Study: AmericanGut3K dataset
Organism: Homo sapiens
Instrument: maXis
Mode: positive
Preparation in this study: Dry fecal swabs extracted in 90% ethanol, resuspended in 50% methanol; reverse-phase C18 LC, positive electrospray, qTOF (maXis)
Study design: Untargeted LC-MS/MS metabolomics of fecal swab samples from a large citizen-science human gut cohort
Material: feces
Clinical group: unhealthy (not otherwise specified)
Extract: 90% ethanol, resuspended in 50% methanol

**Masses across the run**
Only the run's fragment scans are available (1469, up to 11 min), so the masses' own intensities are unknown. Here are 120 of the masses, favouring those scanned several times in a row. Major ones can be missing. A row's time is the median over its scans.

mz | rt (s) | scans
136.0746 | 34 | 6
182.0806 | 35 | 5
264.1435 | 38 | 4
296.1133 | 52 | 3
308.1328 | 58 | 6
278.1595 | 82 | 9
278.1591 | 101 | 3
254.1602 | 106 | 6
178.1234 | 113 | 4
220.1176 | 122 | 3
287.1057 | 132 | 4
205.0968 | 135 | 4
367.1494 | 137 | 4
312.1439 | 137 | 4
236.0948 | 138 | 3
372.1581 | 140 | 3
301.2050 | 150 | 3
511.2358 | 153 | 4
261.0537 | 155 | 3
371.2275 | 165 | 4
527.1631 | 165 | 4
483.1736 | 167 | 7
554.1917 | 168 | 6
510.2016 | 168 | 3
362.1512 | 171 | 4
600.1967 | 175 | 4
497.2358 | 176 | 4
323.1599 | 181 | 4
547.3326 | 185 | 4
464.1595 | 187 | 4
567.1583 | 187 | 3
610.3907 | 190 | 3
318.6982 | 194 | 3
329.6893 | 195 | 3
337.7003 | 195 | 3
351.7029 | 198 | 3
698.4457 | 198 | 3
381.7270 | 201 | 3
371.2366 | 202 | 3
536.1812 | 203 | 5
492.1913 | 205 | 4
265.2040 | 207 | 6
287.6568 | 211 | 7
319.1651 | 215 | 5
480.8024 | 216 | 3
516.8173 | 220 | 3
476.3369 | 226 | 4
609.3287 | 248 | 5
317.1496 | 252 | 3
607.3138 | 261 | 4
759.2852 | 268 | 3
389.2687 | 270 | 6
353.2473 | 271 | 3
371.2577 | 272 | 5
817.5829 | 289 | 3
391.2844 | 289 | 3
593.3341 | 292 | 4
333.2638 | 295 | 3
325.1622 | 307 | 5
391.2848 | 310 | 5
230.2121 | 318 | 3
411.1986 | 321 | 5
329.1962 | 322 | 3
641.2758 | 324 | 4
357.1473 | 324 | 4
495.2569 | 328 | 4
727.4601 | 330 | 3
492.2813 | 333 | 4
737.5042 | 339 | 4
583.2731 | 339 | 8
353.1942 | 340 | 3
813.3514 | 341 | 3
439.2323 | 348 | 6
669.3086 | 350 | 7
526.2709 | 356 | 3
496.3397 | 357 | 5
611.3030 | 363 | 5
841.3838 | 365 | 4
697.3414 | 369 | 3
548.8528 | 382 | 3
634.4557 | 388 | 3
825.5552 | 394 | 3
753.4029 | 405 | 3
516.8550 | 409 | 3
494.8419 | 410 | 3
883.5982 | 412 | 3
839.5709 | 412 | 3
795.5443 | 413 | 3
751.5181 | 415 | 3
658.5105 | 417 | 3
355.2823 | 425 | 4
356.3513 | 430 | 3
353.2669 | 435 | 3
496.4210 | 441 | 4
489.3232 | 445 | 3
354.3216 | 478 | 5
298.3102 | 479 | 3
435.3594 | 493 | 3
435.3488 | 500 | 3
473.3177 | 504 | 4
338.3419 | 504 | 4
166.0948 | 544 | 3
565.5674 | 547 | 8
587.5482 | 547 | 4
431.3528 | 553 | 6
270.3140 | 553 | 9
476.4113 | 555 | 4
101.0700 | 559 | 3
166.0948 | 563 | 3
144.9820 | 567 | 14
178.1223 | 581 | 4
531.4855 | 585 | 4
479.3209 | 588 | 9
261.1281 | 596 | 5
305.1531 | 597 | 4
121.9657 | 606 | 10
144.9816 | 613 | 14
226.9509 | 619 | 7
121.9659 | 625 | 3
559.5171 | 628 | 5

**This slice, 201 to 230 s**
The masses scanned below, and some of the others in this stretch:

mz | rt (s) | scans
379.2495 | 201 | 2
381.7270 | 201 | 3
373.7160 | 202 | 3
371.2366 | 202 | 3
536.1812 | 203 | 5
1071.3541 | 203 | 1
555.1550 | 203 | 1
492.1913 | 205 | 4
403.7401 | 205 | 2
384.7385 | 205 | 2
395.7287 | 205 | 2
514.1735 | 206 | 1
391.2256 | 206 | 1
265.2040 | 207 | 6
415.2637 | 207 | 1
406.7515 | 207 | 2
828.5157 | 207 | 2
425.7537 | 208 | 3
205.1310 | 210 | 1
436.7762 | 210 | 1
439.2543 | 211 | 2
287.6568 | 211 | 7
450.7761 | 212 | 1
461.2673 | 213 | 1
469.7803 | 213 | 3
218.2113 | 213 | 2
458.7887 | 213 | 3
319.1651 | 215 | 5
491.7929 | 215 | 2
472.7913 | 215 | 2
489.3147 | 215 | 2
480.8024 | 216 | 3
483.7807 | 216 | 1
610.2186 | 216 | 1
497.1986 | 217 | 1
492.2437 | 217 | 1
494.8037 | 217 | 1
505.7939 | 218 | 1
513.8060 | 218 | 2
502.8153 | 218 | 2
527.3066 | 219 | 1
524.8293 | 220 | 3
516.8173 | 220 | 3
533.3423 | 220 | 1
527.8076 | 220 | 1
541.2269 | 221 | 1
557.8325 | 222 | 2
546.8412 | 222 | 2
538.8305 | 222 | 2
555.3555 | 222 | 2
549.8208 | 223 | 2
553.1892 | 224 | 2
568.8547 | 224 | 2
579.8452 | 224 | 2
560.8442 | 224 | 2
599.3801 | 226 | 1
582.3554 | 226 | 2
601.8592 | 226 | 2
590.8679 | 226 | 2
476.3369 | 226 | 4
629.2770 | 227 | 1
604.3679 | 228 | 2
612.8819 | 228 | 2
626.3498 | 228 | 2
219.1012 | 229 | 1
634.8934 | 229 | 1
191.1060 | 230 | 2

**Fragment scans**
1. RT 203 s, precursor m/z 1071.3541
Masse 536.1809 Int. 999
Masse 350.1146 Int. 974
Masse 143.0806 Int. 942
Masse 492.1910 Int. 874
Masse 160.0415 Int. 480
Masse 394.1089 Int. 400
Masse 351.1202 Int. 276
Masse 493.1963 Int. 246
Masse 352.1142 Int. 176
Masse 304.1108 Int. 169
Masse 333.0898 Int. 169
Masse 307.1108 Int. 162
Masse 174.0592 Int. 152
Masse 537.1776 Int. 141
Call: Best ion formula, uncertain: C46H59N10O16S2+.
Fragment ions: m/z 143.0806 C6H11N2O2+; m/z 160.0415 C6H10NO2S+

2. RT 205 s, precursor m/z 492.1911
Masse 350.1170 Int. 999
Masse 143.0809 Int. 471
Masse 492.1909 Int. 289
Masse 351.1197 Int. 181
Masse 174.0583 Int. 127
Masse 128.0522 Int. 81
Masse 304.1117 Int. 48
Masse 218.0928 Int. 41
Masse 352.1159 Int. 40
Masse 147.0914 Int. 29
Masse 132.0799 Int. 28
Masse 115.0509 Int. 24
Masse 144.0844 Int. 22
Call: Likely CCN1CCN(C(=O)NC(C(=O)NCC2NC(C(=O)O)C(C)(C)S2)c2ccccc2)C(=O)C1=O (C22H29N5O6S, [M+H]+).
Fragment ions: m/z 128.0522 C6H10NS+; m/z 143.0809 C6H11N2O2+; m/z 174.0583 C7H12NO2S+; m/z 218.0928 C11H12N3O2+; m/z 304.1117 C15H18N3O2S+; m/z 350.1170 C16H20N3O4S+; m/z 352.1159 C20H18NO5+; m/z 492.1909 C22H30N5O6S+ (precursor)
Chance of each structure for C22H29N5O6S [M+H]+: CCN1CCN(C(=O)NC(C(=O)NCC2NC(C(=O)O)C(C)(C)S2)c2ccccc2)C(=O)C1=O 77%; not listed 23%

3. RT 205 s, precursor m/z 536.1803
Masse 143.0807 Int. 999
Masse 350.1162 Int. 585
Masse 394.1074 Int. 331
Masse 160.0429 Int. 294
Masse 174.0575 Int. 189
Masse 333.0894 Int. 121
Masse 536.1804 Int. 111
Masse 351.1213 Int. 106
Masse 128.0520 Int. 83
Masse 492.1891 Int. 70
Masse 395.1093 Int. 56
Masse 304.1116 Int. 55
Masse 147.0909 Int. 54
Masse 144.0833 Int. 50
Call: [M+H]+ of C23H29N5O8S; probably CCN1CCN(C(=O)NC(C(=O)NC(C(=O)O)C2NC(C(=O)O)C(C)(C)S2)c2ccccc2)C(=O)C1=O or a near isomer.
Fragment ions: m/z 128.0520 C6H10NS+; m/z 143.0807 C6H11N2O2+; m/z 147.0909 C9H11N2+; m/z 160.0429 C6H10NO2S+; m/z 174.0575 C7H12NO2S+; m/z 333.0894 C16H17N2O4S+; m/z 350.1162 C16H20N3O4S+; m/z 492.1891 C22H30N5O6S+ (CO2 lost); m/z 536.1804 C23H30N5O8S+ (precursor)

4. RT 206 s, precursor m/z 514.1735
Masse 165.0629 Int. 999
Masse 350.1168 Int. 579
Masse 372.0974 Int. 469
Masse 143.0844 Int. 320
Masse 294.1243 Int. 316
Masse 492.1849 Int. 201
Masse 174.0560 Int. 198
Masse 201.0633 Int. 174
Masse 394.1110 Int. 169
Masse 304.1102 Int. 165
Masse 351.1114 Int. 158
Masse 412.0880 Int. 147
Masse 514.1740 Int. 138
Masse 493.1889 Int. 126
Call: Elutes with scan 2, and together they fit one molecule, C22H29N5O6S, as [M+H]+ there and [M+Na]+ here. So this ion is probably C22H29N5NaO6S+.
Fragment ions: m/z 143.0844 C11H11+; m/z 165.0629 C6H10N2NaO2+; m/z 174.0560 C5H13NNaO2S+; m/z 201.0633 C9H10N2NaO2+; m/z 514.1740 C22H29N5NaO6S+ (precursor)
Chance of each structure for C22H29N5O6S [M+Na]+: CCN1CCN(C(=O)NC(C(=O)NCC2NC(C(=O)O)C(C)(C)S2)c2ccccc2)C(=O)C1=O 38%; CCN1CCN(C(=O)NC(C(=O)NC(C(=O)O)C2NCC(C)(C)S2)c2ccccc2)C(=O)C1=O (in silico) 4%; not listed 58%

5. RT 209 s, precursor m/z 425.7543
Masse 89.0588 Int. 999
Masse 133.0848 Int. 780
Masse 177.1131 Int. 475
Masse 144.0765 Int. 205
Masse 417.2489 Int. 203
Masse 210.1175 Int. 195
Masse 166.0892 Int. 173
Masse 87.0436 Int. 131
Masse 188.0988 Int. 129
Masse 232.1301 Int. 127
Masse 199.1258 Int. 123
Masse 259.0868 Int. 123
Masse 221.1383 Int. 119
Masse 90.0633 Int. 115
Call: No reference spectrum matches. No confident formula. Small ions: 89.0588 C4H9O2+, 87.0436 C4H7O2+.

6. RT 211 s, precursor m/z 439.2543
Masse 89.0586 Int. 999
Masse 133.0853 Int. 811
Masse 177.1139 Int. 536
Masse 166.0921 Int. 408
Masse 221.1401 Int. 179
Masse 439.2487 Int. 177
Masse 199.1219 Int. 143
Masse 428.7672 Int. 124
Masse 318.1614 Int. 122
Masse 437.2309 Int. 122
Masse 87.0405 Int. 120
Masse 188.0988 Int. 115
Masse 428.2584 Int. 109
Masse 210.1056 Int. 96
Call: Best ion formula, uncertain: C20H39O10+. This scan alone may not settle the call.

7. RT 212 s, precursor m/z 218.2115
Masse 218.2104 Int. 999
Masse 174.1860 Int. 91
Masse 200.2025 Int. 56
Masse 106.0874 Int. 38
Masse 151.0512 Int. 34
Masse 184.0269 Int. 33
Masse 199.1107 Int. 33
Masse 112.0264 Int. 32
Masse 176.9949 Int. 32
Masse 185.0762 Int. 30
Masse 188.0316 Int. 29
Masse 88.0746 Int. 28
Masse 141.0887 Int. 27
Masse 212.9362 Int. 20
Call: The ion is C12H28NO2+. This scan alone may not settle the call.

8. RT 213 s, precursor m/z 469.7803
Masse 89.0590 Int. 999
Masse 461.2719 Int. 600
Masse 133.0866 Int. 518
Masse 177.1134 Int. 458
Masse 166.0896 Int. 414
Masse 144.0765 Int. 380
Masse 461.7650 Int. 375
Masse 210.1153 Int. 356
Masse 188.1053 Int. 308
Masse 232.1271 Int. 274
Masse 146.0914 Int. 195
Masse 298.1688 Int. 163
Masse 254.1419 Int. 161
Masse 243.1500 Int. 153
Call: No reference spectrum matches. No confident formula. Small ions: 146.0914 C5H12N3O2+, 133.0866 C6H13O3+, 89.0590 C4H9O2+.

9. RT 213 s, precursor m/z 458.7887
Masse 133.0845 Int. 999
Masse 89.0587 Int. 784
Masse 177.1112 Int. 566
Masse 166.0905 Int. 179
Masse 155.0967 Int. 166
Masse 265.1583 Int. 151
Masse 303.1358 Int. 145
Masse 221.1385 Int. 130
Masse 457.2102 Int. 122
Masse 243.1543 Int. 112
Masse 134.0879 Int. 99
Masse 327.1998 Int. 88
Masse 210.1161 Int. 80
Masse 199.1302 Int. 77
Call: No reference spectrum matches. No confident formula. Small ions: 89.0587 C4H9O2+.

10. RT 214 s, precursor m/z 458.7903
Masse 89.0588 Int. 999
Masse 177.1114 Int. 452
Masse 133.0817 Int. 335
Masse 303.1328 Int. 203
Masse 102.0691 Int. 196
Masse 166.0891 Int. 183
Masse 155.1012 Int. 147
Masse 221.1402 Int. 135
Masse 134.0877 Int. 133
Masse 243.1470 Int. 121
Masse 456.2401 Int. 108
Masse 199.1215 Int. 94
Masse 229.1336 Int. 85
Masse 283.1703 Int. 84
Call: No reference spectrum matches. No confident formula. Small ions: 89.0588 C4H9O2+.

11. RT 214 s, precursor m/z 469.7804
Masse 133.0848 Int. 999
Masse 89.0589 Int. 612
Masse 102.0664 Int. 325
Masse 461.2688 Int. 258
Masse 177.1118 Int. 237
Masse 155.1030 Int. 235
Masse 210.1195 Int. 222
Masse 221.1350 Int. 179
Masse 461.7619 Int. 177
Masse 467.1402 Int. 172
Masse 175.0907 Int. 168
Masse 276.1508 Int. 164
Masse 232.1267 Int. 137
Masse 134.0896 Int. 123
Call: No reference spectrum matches. No confident formula. Small ions: 89.0589 C4H9O2+.

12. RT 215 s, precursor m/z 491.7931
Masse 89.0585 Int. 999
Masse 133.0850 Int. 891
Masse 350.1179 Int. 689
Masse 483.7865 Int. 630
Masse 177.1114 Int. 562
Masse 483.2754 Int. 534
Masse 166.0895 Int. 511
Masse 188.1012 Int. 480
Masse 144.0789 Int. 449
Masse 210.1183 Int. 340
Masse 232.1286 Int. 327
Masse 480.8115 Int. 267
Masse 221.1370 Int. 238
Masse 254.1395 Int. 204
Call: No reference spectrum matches. No confident formula. Small ions: 89.0585 C4H9O2+.

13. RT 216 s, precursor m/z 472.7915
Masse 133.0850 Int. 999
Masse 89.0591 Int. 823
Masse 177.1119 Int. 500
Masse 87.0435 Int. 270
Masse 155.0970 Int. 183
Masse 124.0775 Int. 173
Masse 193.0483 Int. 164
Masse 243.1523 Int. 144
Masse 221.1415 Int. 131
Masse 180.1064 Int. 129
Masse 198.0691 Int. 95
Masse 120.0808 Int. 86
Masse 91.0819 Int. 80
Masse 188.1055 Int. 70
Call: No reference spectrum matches. No confident formula. Small ions: 120.0808 C8H10N+, 89.0591 C4H9O2+, 87.0435 C4H7O2+.

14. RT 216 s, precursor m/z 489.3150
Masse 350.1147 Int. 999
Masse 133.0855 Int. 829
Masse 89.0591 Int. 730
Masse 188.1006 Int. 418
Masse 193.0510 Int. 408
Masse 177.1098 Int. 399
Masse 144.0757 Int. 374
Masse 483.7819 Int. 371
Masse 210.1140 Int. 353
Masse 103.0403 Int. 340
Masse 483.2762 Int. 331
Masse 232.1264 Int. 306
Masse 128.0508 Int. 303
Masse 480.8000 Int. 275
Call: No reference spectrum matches. No confident formula. Small ions: 144.0757 C5H10N3O2+, 89.0591 C4H9O2+.

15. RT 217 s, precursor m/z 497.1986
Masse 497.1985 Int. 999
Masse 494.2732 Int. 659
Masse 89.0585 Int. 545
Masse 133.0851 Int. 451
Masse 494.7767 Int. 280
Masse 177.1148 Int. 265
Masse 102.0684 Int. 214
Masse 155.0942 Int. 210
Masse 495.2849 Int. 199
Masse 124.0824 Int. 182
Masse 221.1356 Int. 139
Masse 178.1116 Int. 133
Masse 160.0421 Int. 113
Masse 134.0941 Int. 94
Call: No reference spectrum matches. No confident formula. Small ions: 89.0585 C4H9O2+.

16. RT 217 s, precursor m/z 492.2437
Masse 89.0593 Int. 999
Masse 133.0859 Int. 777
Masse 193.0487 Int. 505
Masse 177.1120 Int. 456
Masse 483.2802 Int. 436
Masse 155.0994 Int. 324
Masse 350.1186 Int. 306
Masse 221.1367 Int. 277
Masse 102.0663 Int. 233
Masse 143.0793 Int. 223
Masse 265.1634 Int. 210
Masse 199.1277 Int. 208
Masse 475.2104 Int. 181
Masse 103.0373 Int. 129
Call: Best ion formula, uncertain: C22H38NO11+.
Fragment ions: m/z 89.0593 C4H9O2+; m/z 133.0859 C6H13O3+; m/z 177.1120 C8H17O4+; m/z 193.0487 C10H9O4+; m/z 221.1367 C10H21O5+; m/z 265.1634 C12H25O6+; m/z 350.1186 C14H22O10+•
Chance of each structure for C22H34O11 [M+NH4]+: O=C(O)c1ccccc1C(=O)OCCOCCOCCOCCOCCOCCOCCO (in silico) 12%; not listed 88%

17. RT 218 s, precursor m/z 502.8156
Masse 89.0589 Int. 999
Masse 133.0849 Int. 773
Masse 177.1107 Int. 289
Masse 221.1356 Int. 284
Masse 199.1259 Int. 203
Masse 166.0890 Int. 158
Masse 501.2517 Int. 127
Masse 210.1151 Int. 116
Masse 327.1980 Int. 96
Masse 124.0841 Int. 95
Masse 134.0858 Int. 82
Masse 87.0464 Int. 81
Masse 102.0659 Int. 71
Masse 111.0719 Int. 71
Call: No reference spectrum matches. No confident formula. Small ions: 89.0589 C4H9O2+.

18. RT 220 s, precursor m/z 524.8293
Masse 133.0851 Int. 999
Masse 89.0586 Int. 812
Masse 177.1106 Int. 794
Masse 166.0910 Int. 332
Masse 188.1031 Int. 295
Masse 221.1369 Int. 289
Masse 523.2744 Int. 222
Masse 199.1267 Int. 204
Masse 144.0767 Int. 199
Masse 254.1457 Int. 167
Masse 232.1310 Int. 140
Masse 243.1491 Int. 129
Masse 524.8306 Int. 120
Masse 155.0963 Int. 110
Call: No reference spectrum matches. No confident formula. Small ions: 89.0586 C4H9O2+.

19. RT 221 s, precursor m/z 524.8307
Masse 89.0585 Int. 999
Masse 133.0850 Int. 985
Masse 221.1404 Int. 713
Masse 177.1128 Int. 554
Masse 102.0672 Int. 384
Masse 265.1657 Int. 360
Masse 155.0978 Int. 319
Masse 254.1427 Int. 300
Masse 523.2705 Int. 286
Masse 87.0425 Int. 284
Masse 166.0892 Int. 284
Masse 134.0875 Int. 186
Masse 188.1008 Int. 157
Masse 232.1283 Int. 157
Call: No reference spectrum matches. No confident formula. Small ions: 89.0585 C4H9O2+.

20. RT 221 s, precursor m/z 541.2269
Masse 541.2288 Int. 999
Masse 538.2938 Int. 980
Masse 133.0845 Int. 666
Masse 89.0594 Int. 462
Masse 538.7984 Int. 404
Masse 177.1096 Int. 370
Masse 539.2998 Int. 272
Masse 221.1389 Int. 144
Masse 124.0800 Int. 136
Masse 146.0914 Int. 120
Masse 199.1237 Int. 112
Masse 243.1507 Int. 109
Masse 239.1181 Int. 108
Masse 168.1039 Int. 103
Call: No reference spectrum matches. No confident formula. Small ions: 146.0914 C5H12N3O2+, 89.0594 C4H9O2+.

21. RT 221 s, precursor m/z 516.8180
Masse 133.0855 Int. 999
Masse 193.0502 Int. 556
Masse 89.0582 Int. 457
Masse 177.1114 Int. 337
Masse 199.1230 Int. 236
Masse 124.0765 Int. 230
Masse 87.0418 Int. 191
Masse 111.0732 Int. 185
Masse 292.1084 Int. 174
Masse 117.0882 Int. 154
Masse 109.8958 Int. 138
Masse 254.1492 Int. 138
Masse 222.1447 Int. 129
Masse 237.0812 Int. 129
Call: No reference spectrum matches. No confident formula. Small ions: 124.0765 C7H10NO+.

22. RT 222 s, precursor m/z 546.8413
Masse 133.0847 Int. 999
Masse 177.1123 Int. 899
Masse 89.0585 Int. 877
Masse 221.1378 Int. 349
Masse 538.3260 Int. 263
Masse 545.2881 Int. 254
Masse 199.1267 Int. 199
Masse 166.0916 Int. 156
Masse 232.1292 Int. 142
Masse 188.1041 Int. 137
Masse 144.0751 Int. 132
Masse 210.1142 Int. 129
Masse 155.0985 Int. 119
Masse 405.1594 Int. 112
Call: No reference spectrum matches. No confident formula. Small ions: 89.0585 C4H9O2+.

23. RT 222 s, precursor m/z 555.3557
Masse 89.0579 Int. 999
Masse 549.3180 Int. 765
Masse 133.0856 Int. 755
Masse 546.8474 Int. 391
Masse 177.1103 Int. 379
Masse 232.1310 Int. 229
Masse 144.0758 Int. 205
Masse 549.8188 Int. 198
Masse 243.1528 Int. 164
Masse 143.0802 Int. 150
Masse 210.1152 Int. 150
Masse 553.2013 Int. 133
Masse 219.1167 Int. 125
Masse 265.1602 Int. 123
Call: Best ion formula, uncertain: C30H51O9+. This scan alone may not settle the call. Some main peaks are unassigned, so the spectrum may be mixed.

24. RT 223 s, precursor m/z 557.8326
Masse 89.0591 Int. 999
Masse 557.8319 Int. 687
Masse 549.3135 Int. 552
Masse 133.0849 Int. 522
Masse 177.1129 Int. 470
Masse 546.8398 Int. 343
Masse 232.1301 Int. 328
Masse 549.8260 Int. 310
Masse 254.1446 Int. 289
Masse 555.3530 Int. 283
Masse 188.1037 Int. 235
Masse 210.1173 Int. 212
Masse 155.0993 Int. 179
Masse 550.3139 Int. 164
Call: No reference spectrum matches. No confident formula. Small ions: 89.0591 C4H9O2+.

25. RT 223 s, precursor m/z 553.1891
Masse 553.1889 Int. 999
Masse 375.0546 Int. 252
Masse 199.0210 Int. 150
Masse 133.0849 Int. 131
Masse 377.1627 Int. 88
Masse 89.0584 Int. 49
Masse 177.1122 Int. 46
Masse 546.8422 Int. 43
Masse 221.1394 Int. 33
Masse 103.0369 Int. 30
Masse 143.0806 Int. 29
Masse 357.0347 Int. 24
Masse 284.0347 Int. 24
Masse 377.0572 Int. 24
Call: Best ion formula, uncertain: C24H34NaO13+.
Fragment ions: m/z 133.0849 C6H13O3+; m/z 177.1122 C8H17O4+; m/z 199.0210 C6H8NaO6+; m/z 377.1627 C13H29O12+; m/z 553.1889 C24H34NaO13+ (precursor)

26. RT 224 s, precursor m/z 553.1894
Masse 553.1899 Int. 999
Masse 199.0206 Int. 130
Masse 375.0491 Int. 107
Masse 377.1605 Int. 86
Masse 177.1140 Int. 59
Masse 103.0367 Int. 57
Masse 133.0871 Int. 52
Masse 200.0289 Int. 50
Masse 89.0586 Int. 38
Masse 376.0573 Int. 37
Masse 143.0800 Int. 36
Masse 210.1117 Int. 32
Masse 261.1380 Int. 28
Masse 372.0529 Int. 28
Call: Best ion formula, uncertain: C24H34NaO13+. This scan alone may not settle the call.

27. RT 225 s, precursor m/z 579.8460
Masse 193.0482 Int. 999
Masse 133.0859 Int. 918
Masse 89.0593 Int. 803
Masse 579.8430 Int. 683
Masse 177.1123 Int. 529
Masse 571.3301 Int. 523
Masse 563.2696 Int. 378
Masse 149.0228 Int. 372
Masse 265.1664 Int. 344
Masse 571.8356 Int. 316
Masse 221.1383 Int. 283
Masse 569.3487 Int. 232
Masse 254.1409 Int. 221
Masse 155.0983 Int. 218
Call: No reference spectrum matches. No confident formula. Small ions: 89.0593 C4H9O2+.

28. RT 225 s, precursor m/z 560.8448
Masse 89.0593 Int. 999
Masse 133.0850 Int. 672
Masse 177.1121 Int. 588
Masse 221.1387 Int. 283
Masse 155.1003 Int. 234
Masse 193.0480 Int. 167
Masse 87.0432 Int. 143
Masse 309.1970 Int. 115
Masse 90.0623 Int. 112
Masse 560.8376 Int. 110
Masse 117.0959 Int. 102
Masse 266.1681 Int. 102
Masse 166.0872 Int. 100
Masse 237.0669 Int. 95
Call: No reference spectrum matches. No confident formula. Small ions: 89.0593 C4H9O2+, 87.0432 C4H7O2+.

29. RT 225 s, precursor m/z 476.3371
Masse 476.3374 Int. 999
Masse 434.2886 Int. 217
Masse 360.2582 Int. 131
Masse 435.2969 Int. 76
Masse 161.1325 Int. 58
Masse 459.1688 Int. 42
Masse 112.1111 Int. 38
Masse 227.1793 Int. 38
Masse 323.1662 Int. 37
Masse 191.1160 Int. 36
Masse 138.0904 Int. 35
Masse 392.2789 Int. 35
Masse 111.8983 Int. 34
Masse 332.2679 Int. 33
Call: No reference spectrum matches. No confident formula. Mass differences fit C3H6 to 434.2886. Small ions: 161.1325 C12H17+, 112.1111 C7H14N+.

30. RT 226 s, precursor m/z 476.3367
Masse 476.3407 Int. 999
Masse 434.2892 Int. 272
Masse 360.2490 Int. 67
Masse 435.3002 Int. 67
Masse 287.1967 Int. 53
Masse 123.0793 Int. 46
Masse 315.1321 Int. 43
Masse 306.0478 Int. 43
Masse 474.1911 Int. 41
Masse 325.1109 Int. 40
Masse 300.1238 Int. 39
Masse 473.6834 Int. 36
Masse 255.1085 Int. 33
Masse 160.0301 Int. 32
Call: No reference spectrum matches. No confident formula. Mass differences fit C3H6 to 434.2892.

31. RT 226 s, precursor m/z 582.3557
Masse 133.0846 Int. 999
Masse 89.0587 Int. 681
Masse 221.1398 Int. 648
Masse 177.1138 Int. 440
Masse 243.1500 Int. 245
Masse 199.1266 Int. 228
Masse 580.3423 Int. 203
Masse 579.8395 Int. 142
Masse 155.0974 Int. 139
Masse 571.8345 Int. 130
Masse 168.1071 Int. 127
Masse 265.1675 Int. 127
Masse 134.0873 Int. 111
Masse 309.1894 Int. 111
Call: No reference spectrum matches. No confident formula. Small ions: 89.0587 C4H9O2+.

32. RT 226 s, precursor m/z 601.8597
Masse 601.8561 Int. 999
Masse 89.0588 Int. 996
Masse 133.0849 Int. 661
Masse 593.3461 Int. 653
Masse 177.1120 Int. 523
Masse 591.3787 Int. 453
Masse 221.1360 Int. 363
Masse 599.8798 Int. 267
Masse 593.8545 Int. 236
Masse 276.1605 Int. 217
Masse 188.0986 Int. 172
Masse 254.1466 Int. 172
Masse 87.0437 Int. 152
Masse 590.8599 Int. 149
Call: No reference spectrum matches. No confident formula. Small ions: 89.0588 C4H9O2+, 87.0437 C4H7O2+.

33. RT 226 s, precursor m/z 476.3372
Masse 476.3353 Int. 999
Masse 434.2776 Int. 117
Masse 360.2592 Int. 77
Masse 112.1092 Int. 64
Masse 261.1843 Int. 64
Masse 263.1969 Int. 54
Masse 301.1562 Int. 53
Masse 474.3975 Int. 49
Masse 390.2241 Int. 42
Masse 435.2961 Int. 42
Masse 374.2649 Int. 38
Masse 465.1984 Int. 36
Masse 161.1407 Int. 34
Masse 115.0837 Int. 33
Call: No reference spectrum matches. No confident formula.

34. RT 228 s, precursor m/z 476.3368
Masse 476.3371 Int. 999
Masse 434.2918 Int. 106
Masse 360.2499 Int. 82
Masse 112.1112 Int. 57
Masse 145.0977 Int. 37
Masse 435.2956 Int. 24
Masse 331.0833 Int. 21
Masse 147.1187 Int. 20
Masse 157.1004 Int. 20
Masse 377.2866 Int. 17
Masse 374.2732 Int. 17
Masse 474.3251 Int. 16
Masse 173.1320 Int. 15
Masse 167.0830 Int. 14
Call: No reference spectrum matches. No confident formula. Small ions: 173.1320 C13H17+, 157.1004 C12H13+, 112.1112 C7H14N+.

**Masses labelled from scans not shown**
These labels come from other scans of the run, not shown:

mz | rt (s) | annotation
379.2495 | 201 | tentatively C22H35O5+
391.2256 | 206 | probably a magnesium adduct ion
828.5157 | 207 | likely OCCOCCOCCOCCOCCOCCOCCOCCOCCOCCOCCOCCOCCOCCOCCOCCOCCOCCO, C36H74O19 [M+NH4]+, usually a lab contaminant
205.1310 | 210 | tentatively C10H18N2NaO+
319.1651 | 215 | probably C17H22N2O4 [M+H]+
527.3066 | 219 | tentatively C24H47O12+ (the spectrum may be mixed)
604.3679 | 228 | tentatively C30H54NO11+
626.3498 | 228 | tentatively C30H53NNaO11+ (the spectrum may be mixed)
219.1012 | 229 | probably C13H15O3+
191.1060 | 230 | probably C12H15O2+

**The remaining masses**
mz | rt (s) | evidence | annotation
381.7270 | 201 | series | likely a PEG-type polymer or detergent, in a series with steps of C2H4O
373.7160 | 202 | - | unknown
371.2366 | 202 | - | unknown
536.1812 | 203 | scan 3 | likely CCN1CCN(C(=O)NC(C(=O)NC(C(=O)O)C2NC(C(=O)O)C(C)(C)S2)c2ccccc2)C(=O)C1=O or an isomer, C23H29N5O8S [M+H]+
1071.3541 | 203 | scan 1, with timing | probably [2M+H]+ of the molecule that gives 536.1812 (C23H29N5O8S)
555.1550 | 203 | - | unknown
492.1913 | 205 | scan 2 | likely CCN1CCN(C(=O)NC(C(=O)NCC2NC(C(=O)O)C(C)(C)S2)c2ccccc2)C(=O)C1=O, C22H29N5O6S [M+H]+
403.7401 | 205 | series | likely a PEG-type polymer or detergent, in a series with steps of C2H4O
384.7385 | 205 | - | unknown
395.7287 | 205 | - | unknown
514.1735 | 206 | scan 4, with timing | probably [M+Na]+ of the molecule that gives 492.1913 (C22H29N5O6S)
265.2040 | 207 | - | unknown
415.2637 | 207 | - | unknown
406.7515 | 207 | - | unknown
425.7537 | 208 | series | likely a PEG-type polymer or detergent, in a series with steps of C2H4O
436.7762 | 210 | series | likely a PEG-type polymer or detergent, in a series with steps of C2H4O
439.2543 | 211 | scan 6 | tentatively C20H39O10+
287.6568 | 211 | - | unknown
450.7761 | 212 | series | likely a PEG-type polymer or detergent, in a series with steps of C2H4O
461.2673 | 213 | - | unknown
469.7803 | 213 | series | likely a PEG-type polymer or detergent, in a series with steps of C2H4O
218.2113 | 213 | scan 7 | probably C12H28NO2+
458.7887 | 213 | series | likely a PEG-type polymer or detergent, in a series with steps of C2H4O
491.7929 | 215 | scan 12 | unknown
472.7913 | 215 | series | likely a PEG-type polymer or detergent, in a series with steps of C2H4O
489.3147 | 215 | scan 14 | unknown
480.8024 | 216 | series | likely a PEG-type polymer or detergent, in a series with steps of C2H4O
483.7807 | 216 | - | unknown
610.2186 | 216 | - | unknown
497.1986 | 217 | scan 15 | unknown
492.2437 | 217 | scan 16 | tentatively C22H38NO11+
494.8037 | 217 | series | likely a PEG-type polymer or detergent, in a series with steps of C2H4O
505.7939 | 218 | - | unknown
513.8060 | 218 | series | likely a PEG-type polymer or detergent, in a series with steps of C2H4O
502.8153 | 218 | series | likely a PEG-type polymer or detergent, in a series with steps of C2H4O
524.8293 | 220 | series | likely a PEG-type polymer or detergent, in a series with steps of C2H4O
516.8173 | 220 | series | likely a PEG-type polymer or detergent, in a series with steps of C2H4O
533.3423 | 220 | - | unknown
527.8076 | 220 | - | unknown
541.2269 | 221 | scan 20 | unknown
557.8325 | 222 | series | likely a PEG-type polymer or detergent, in a series with steps of C2H4O
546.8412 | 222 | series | likely a PEG-type polymer or detergent, in a series with steps of C2H4O
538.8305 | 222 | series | likely a PEG-type polymer or detergent, in a series with steps of C2H4O
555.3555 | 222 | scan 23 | tentatively C30H51O9+ (the spectrum may be mixed)
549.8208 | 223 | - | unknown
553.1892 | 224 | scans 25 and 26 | tentatively C24H34NaO13+
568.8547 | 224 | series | likely a PEG-type polymer or detergent, in a series with steps of C2H4O
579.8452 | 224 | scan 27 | unknown
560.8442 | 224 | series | likely a PEG-type polymer or detergent, in a series with steps of C2H4O
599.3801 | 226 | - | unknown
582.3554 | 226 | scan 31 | unknown
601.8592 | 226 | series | likely a PEG-type polymer or detergent, in a series with steps of C2H4O
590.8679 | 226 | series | likely a PEG-type polymer or detergent, in a series with steps of C2H4O
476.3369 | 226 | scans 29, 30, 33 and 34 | unknown
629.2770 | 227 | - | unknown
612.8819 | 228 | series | likely a PEG-type polymer or detergent, in a series with steps of C2H4O
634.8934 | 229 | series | likely a PEG-type polymer or detergent, in a series with steps of C2H4O

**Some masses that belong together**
- At 203 s, 2 masses probably come from one molecule, likely CCN1CCN(C(=O)NC(C(=O)NC(C(=O)O)C2NC(C(=O)O)C(C)(C)S2)c2ccccc2)C(=O)C1=O or an isomer (C23H29N5O8S): 536.1812 [M+H]+ and 1071.3541 [2M+H]+.
- At 205 s, 2 masses probably come from one molecule, likely CCN1CCN(C(=O)NC(C(=O)NCC2NC(C(=O)O)C(C)(C)S2)c2ccccc2)C(=O)C1=O (C22H29N5O6S): 492.1913 [M+H]+ and 514.1735 [M+Na]+.